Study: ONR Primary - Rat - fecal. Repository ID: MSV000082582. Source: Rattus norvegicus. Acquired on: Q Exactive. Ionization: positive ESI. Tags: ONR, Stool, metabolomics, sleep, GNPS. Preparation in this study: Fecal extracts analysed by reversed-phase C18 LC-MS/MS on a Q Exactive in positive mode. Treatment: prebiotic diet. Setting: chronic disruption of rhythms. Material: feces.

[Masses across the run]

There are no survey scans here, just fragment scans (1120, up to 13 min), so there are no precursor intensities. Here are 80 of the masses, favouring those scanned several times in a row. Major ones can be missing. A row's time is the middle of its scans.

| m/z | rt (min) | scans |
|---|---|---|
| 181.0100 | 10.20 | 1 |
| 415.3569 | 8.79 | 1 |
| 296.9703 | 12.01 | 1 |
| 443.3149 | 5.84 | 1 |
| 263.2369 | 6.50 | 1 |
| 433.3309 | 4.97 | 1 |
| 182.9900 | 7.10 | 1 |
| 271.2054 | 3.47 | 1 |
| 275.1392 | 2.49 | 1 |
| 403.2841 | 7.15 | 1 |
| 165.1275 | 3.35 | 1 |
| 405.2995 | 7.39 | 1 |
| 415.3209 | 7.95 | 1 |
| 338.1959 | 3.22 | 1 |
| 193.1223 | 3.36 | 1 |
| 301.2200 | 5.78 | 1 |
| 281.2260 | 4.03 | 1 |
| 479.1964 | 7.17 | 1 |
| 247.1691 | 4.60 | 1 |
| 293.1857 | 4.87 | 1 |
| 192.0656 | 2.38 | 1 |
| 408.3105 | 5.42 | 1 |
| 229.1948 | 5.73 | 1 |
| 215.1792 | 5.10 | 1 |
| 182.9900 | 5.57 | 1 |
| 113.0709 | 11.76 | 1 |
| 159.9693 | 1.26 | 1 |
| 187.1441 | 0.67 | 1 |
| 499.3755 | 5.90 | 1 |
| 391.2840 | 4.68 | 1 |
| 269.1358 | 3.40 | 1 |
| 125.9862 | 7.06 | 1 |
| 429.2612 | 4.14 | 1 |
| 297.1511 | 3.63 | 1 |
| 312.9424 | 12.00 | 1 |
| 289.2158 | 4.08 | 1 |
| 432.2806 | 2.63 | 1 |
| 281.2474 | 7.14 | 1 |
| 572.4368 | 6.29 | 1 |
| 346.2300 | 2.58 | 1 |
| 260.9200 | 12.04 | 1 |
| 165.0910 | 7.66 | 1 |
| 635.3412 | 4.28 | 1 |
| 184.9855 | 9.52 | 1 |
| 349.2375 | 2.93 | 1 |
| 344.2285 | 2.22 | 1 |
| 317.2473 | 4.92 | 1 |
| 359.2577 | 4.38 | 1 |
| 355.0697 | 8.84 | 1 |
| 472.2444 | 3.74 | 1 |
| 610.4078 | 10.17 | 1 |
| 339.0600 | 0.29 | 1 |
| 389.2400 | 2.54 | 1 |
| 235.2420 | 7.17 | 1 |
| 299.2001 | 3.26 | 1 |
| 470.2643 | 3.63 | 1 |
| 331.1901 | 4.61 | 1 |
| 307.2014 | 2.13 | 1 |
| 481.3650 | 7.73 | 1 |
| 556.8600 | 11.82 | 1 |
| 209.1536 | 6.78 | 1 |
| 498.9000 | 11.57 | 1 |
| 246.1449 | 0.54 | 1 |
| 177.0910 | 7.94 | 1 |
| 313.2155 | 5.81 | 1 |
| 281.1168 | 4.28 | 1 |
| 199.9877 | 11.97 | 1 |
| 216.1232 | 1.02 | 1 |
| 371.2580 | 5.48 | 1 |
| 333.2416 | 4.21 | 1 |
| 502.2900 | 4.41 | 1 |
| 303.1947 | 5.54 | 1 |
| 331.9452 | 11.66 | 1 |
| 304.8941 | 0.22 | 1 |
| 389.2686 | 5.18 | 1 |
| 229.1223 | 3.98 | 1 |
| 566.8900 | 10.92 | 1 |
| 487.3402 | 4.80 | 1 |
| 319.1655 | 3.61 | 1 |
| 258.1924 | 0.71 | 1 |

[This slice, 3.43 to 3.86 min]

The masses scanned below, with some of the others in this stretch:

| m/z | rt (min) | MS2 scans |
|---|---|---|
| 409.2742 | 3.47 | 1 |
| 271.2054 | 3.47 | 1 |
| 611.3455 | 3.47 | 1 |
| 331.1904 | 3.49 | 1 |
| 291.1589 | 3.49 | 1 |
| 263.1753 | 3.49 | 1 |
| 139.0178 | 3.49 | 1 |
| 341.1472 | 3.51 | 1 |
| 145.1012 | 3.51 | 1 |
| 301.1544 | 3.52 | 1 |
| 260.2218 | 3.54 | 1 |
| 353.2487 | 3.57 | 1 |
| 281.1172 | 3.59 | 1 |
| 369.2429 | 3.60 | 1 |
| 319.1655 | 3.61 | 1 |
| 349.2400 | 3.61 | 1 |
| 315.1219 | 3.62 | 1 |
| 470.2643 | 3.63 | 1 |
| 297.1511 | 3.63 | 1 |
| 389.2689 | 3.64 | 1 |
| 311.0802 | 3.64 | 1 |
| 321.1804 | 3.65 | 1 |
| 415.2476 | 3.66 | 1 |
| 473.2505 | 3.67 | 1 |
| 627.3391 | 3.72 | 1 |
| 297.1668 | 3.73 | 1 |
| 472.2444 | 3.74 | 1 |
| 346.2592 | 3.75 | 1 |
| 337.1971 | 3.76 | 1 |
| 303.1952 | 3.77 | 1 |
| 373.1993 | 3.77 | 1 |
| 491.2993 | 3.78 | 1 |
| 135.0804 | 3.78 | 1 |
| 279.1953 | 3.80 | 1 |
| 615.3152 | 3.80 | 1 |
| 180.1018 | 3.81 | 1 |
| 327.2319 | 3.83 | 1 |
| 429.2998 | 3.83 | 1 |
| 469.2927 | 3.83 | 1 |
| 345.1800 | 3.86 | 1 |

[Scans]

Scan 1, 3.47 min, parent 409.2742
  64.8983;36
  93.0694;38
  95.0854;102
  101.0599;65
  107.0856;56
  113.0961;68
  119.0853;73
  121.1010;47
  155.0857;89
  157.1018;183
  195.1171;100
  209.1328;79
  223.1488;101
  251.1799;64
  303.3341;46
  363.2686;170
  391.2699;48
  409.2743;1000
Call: Tentative composition C27H37O3+.
Annotated peaks:
- 93.0694: C7H9+
- 95.0854: C7H11+
- 101.0599: C5H9O2+
- 107.0856: C8H11+
- 113.0961: C7H13O+
- 119.0853: C9H11+
- 121.1010: C9H13+
- 155.0857: C12H11+
- 157.1018: C12H13+
- 195.1171: C15H15+
- 209.1328: C16H17+
- 223.1488: C17H19+
- 251.1799: C19H23+
- 363.2686: C26H35O+ (CH2O2 lost)
- 409.2743: C27H37O3+ (precursor)

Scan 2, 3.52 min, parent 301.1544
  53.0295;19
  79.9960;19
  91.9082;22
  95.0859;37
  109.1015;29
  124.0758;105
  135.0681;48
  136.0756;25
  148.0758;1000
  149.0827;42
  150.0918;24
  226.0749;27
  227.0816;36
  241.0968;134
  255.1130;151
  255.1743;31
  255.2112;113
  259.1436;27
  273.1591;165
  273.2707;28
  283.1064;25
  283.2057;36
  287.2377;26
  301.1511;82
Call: Composition C17H21N2O3+; not identified further.
Annotated peaks:
- 124.0758: C7H10NO+
- 148.0758: C9H10NO+
- 241.0968: C14H13N2O2+ (C3H8O lost)
- 255.1130: C15H15N2O2+ (C2H6O lost)
- 273.1591: C16H21N2O2+ (CO lost)

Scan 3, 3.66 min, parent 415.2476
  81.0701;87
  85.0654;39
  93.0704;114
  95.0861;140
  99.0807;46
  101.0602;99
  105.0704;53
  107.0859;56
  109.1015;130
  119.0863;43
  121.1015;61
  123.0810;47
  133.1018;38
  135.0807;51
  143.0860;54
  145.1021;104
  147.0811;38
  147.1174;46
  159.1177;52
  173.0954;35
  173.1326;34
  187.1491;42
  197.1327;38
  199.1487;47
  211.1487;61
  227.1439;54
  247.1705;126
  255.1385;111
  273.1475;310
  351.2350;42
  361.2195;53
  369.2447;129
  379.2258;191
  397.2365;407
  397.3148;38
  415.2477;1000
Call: Composition C25H35O5+; not identified further.
Annotated peaks:
- 81.0701: C6H9+
- 85.0654: C5H9O+
- 93.0704: C7H9+
- 95.0861: C7H11+
- 99.0807: C6H11O+
- 101.0602: C5H9O2+
- 105.0704: C8H9+
- 107.0859: C8H11+
- 109.1015: C8H13+
- 119.0863: C9H11+
- 121.1015: C9H13+
- 123.0810: C8H11O+
- 133.1018: C10H13+
- 135.0807: C9H11O+
- 143.0860: C11H11+
- 145.1021: C11H13+
- 147.0811: C10H11O+
- 147.1174: C11H15+
- 159.1177: C12H15+
- 173.0954: C12H13O+
- 173.1326: C13H17+
- 187.1491: C14H19+
- 197.1327: C15H17+
- 199.1487: C15H19+
- 211.1487: C16H19+
- 227.1439: C16H19O+
- 247.1705: C16H23O2+
- 255.1385: C17H19O2+
- 379.2258: C25H31O3+ (2 H2O lost)
- 397.2365: C25H33O4+ (H2O lost)
- 415.2477: C25H35O5+ (precursor)

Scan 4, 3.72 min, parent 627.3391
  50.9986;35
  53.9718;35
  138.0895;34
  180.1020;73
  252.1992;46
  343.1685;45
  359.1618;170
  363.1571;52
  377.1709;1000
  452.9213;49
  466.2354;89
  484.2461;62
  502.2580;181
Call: Tentative composition C33H47N4O8+.
Annotated peaks:
- 180.1020: C10H14NO2+
- 377.1709: C19H25N2O6+
- 502.2580: C31H36NO5+

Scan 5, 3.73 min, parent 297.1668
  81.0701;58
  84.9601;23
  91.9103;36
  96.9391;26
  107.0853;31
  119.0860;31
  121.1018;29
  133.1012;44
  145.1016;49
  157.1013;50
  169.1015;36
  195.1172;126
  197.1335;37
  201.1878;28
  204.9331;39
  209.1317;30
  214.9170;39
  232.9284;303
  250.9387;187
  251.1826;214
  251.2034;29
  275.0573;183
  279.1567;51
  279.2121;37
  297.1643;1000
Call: Reads as inorganic or metal-containing ion. A better scan would help confirm this.

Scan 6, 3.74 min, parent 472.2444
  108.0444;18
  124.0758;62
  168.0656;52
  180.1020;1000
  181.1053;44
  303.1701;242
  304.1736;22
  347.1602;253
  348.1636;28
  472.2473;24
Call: Tentative composition C25H34N3O6+. A better scan would help confirm this.
Annotated peaks:
- 124.0758: C7H10NO+
- 168.0656: C8H10NO3+
- 180.1020: C10H14NO2+
- 303.1701: C17H23N2O3+
- 347.1602: C18H23N2O5+
- 472.2473: C25H34N3O6+ (precursor)

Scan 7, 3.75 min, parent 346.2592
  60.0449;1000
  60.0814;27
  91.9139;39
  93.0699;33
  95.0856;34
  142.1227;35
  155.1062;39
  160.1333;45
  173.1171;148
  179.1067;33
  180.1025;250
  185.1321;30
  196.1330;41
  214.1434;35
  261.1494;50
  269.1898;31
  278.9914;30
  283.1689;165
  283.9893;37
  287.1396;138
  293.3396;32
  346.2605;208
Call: Tentative composition C18H36NO5+. A better scan would help confirm this.
Annotated peaks:
- 60.0449: C2H6NO+
- 160.1333: C8H18NO2+
- 173.1171: C9H17O3+
- 180.1025: C10H14NO2+
- 346.2605: C18H36NO5+ (precursor)

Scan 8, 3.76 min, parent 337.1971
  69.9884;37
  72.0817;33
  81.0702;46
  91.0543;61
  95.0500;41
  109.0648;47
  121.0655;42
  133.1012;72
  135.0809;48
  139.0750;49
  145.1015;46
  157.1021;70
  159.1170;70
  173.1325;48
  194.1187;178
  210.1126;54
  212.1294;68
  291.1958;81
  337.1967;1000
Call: Small ions: 173.1325 C13H17+, 159.1170 C12H15+, 145.1015 C11H13+, 135.0809 C9H11O+, 133.1012 C10H13+, 121.0655 C8H9O+, 109.0648 C7H9O+, 91.0543 C7H7+, 81.0702 C6H9+.

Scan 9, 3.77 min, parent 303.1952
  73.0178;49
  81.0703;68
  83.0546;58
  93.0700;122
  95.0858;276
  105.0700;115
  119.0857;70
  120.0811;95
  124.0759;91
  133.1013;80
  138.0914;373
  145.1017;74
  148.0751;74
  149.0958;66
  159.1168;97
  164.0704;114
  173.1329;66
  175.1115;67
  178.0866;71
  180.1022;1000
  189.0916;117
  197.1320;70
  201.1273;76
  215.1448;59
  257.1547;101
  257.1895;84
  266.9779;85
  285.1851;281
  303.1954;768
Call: Composition C19H27O3+; not identified further. A better scan would help confirm this.

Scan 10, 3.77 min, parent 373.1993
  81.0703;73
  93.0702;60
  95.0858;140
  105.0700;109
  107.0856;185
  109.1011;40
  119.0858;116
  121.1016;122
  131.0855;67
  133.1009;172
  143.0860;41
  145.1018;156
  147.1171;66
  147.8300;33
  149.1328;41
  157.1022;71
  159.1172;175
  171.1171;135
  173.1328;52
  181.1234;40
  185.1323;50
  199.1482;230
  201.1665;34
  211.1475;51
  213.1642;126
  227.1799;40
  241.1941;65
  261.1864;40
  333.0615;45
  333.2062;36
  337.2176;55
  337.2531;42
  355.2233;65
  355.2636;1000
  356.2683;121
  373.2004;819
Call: Ion C20H30NaO5+, likely [M+Na]+ of C20H30O5; structure open.
Annotated peaks:
- 81.0703: C6H9+
- 93.0702: C7H9+
- 95.0858: C7H11+
- 105.0700: C8H9+
- 107.0856: C8H11+
- 109.1011: C8H13+
- 119.0858: C9H11+
- 121.1016: C9H13+
- 131.0855: C10H11+
- 133.1009: C10H13+
- 143.0860: C11H11+
- 145.1018: C11H13+
- 147.1171: C11H15+
- 149.1328: C11H17+
- 157.1022: C12H13+
- 159.1172: C12H15+
- 171.1171: C13H15+
- 173.1328: C13H17+
- 181.1234: C11H17O2+
- 185.1323: C14H17+
- 199.1482: C15H19+
- 211.1475: C16H19+
- 213.1642: C16H21+
- 227.1799: C17H23+
- 373.2004: C20H30NaO5+ (precursor)

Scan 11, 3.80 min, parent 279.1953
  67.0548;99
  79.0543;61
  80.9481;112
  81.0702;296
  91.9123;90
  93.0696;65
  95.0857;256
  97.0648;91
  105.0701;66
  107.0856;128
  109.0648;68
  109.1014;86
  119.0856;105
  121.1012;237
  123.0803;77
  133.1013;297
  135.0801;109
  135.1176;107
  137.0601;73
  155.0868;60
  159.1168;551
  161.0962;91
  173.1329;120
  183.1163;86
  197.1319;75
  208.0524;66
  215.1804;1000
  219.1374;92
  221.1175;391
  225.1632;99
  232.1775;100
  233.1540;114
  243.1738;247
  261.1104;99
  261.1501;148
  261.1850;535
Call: Composition C17H27O3+; not identified further.
Annotated peaks:
- 67.0548: C5H7+
- 79.0543: C6H7+
- 81.0702: C6H9+
- 93.0696: C7H9+
- 95.0857: C7H11+
- 97.0648: C6H9O+
- 105.0701: C8H9+
- 107.0856: C8H11+
- 109.0648: C7H9O+
- 109.1014: C8H13+
- 119.0856: C9H11+
- 121.1012: C9H13+
- 123.0803: C8H11O+
- 133.1013: C10H13+
- 135.0801: C9H11O+
- 135.1176: C10H15+
- 137.0601: C8H9O2+
- 159.1168: C12H15+
- 161.0962: C11H13O+
- 173.1329: C13H17+
- 183.1163: C14H15+
- 197.1319: C15H17+
- 215.1804: C16H23+ (CH2O2 + H2O lost)
- 219.1374: C14H19O2+ (C3H8O lost)
- 221.1175: C13H17O3+ (C4H10 lost)
- 225.1632: C17H21+ (3 H2O lost)
- 233.1540: C15H21O2+ (C2H6O lost)
- 243.1738: C17H23O+ (2 H2O lost)
- 261.1850: C17H25O2+ (H2O lost)

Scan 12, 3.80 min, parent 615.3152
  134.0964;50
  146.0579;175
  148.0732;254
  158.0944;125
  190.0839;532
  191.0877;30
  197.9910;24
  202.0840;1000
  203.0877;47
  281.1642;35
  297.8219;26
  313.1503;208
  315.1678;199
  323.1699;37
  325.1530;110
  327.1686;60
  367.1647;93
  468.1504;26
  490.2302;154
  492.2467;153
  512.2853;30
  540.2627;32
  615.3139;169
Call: Tentatively Urobilinogen, CCC1=C(C)C(Cc2[nH]c(Cc3[nH]c(CC4NC(=O)C(C)=C4CC)c(C)c3CCC(=O)O)c(CCC(=O)O)c2C)NC1=O (C33H44N4O6, [M+Na]+). Class: Tetrapyrroles and derivatives.
Annotated peaks:
- 134.0964: C9H12N+
- 146.0579: C7H9NNaO+
- 148.0732: C7H11NNaO+
- 158.0944: C9H13NNa+
- 190.0839: C9H13NNaO2+
- 202.0840: C10H13NNaO2+
- 313.1503: C13H21N4O5+
- 315.1678: C16H24N2NaO3+
- 325.1530: C17H22N2NaO3+
- 327.1686: C17H24N2NaO3+
- 367.1647: C21H23N2O4+
- 490.2302: C26H33N3NaO5+
- 492.2467: C26H35N3NaO5+
- 615.3139: C33H44N4NaO6+ (precursor)
Chance of each structure for C33H44N4O6 [M+Na]+:
- Urobilinogen, CCC1=C(C)C(Cc2[nH]c(Cc3[nH]c(CC4NC(=O)C(C)=C4CC)c(C)c3CCC(=O)O)c(CCC(=O)O)c2C)NC1=O 67%
- CCC1=C(C)C(Cc2[nH]c(Cc3[nH]c(CC4NC(=O)C(CC)=C4C)c(C)c3CCC(=O)O)c(CCC(=O)O)c2C)NC1=O 8%
- something else 25%

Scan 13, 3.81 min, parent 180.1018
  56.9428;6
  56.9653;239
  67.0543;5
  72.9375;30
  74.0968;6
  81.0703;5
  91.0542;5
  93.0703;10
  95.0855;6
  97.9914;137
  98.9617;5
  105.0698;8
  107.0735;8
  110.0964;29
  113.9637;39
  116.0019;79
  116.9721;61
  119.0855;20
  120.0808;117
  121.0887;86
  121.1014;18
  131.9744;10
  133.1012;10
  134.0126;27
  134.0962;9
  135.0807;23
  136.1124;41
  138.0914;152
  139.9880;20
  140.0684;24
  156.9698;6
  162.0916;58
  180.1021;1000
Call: Composition C10H14NO2+; not identified further. A better scan would help confirm this.

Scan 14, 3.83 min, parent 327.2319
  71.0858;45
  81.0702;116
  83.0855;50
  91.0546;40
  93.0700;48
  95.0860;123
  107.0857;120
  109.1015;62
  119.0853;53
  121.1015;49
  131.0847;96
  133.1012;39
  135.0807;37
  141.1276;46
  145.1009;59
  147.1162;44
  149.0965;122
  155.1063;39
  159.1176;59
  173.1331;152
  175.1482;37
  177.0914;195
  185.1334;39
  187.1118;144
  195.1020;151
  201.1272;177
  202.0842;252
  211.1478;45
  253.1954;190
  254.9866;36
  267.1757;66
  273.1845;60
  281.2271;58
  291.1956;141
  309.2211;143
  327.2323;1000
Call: Composition C22H31O2+; not identified further.
Annotated peaks:
- 71.0858: C5H11+
- 81.0702: C6H9+
- 83.0855: C6H11+
- 91.0546: C7H7+
- 93.0700: C7H9+
- 95.0860: C7H11+
- 107.0857: C8H11+
- 109.1015: C8H13+
- 119.0853: C9H11+
- 121.1015: C9H13+
- 133.1012: C10H13+
- 135.0807: C9H11O+
- 141.1276: C9H17O+
- 145.1009: C11H13+
- 147.1162: C11H15+
- 149.0965: C10H13O+
- 155.1063: C9H15O2+
- 159.1176: C12H15+
- 173.1331: C13H17+
- 175.1482: C13H19+
- 177.0914: C11H13O2+
- 185.1334: C14H17+
- 187.1118: C13H15O+
- 201.1272: C14H17O+
- 211.1478: C16H19+
- 253.1954: C19H25+ (C3H6O2 lost)
- 273.1845: C18H25O2+ (C4H6 lost)
- 281.2271: C21H29+ (CH2O2 lost)
- 309.2211: C22H29O+ (H2O lost)
- 327.2323: C22H31O2+ (precursor)

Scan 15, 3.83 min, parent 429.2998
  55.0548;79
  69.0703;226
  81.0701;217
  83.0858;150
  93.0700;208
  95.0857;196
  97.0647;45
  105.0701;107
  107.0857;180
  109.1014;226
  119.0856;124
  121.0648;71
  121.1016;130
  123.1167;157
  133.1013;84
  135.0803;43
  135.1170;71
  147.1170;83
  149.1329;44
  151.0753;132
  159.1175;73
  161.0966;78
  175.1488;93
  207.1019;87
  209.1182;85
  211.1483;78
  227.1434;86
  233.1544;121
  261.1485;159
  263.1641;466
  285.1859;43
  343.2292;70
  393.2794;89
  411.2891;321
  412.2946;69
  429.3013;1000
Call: Composition C27H41O4+; not identified further.
Annotated peaks:
- 55.0548: C4H7+
- 69.0703: C5H9+
- 81.0701: C6H9+
- 83.0858: C6H11+
- 93.0700: C7H9+
- 95.0857: C7H11+
- 97.0647: C6H9O+
- 105.0701: C8H9+
- 107.0857: C8H11+
- 109.1014: C8H13+
- 119.0856: C9H11+
- 121.0648: C8H9O+
- 121.1016: C9H13+
- 123.1167: C9H15+
- 133.1013: C10H13+
- 135.0803: C9H11O+
- 135.1170: C10H15+
- 147.1170: C11H15+
- 149.1329: C11H17+
- 151.0753: C9H11O2+
- 159.1175: C12H15+
- 161.0966: C11H13O+
- 175.1488: C13H19+
- 207.1019: C12H15O3+
- 209.1182: C12H17O3+
- 211.1483: C16H19+
- 227.1434: C16H19O+
- 233.1544: C15H21O2+
- 261.1485: C16H21O3+
- 263.1641: C16H23O3+
- 285.1859: C19H25O2+
- 393.2794: C27H37O2+ (2 H2O lost)
- 411.2891: C27H39O3+ (H2O lost)
- 429.3013: C27H41O4+ (precursor)

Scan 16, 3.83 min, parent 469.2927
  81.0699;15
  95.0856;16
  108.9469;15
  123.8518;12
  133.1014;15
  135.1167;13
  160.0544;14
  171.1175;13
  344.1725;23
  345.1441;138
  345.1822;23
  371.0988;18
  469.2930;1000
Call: Composition C27H42NaO5+; not identified further. This ion alone may not settle the call.

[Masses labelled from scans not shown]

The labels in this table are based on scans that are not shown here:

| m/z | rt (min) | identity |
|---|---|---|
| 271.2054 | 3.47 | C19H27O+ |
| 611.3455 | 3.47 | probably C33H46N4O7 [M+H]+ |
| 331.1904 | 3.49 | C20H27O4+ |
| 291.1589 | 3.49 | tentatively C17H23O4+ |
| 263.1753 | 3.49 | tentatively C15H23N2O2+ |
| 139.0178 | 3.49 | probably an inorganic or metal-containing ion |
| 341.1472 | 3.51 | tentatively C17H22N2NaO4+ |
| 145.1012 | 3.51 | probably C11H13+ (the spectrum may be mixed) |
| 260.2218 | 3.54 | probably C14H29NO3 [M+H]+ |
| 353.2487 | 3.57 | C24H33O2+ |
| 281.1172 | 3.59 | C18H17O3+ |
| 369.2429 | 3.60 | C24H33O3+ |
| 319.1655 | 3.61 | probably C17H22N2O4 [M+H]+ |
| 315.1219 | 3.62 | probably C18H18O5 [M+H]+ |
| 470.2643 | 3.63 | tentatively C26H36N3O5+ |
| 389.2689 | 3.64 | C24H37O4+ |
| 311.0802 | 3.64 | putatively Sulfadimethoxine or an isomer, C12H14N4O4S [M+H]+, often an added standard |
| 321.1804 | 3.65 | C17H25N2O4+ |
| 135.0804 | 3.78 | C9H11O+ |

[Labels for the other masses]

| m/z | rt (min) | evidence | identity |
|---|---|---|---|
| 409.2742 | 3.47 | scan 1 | tentatively C27H37O3+ |
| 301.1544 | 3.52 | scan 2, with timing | probably [M+H-H2O]+ of the molecule that gives 319.1655 (C17H22N2O4) |
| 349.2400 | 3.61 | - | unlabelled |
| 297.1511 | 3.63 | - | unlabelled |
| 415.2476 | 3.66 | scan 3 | C25H35O5+ |
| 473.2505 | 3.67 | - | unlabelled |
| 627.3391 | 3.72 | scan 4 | tentatively C33H47N4O8+ |
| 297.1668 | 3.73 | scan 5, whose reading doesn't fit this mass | unlabelled |
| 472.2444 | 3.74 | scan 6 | tentatively C25H34N3O6+ |
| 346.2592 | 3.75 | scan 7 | tentatively C18H36NO5+ |
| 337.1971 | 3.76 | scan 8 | unlabelled |
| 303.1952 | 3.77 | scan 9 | probably C19H27O3+ |
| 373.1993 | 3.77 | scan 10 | probably C20H30O5 [M+Na]+ |
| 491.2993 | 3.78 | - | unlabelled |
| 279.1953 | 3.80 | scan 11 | C17H27O3+ |
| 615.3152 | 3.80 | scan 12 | tentatively Urobilinogen, C33H44N4O6 [M+Na]+ |
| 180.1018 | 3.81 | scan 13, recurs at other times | probably C10H14NO2+ (perhaps background, or a peak's tail) |
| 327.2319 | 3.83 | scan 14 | C22H31O2+ |
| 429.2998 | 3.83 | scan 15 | C27H41O4+ |
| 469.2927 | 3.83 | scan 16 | probably C27H42NaO5+ |
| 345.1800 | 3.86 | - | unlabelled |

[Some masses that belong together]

- At 3.61 min, 2 masses probably come from one molecule, C17H22N2O4: 319.1655 [M+H]+ and 301.1544 [M+H-H2O]+.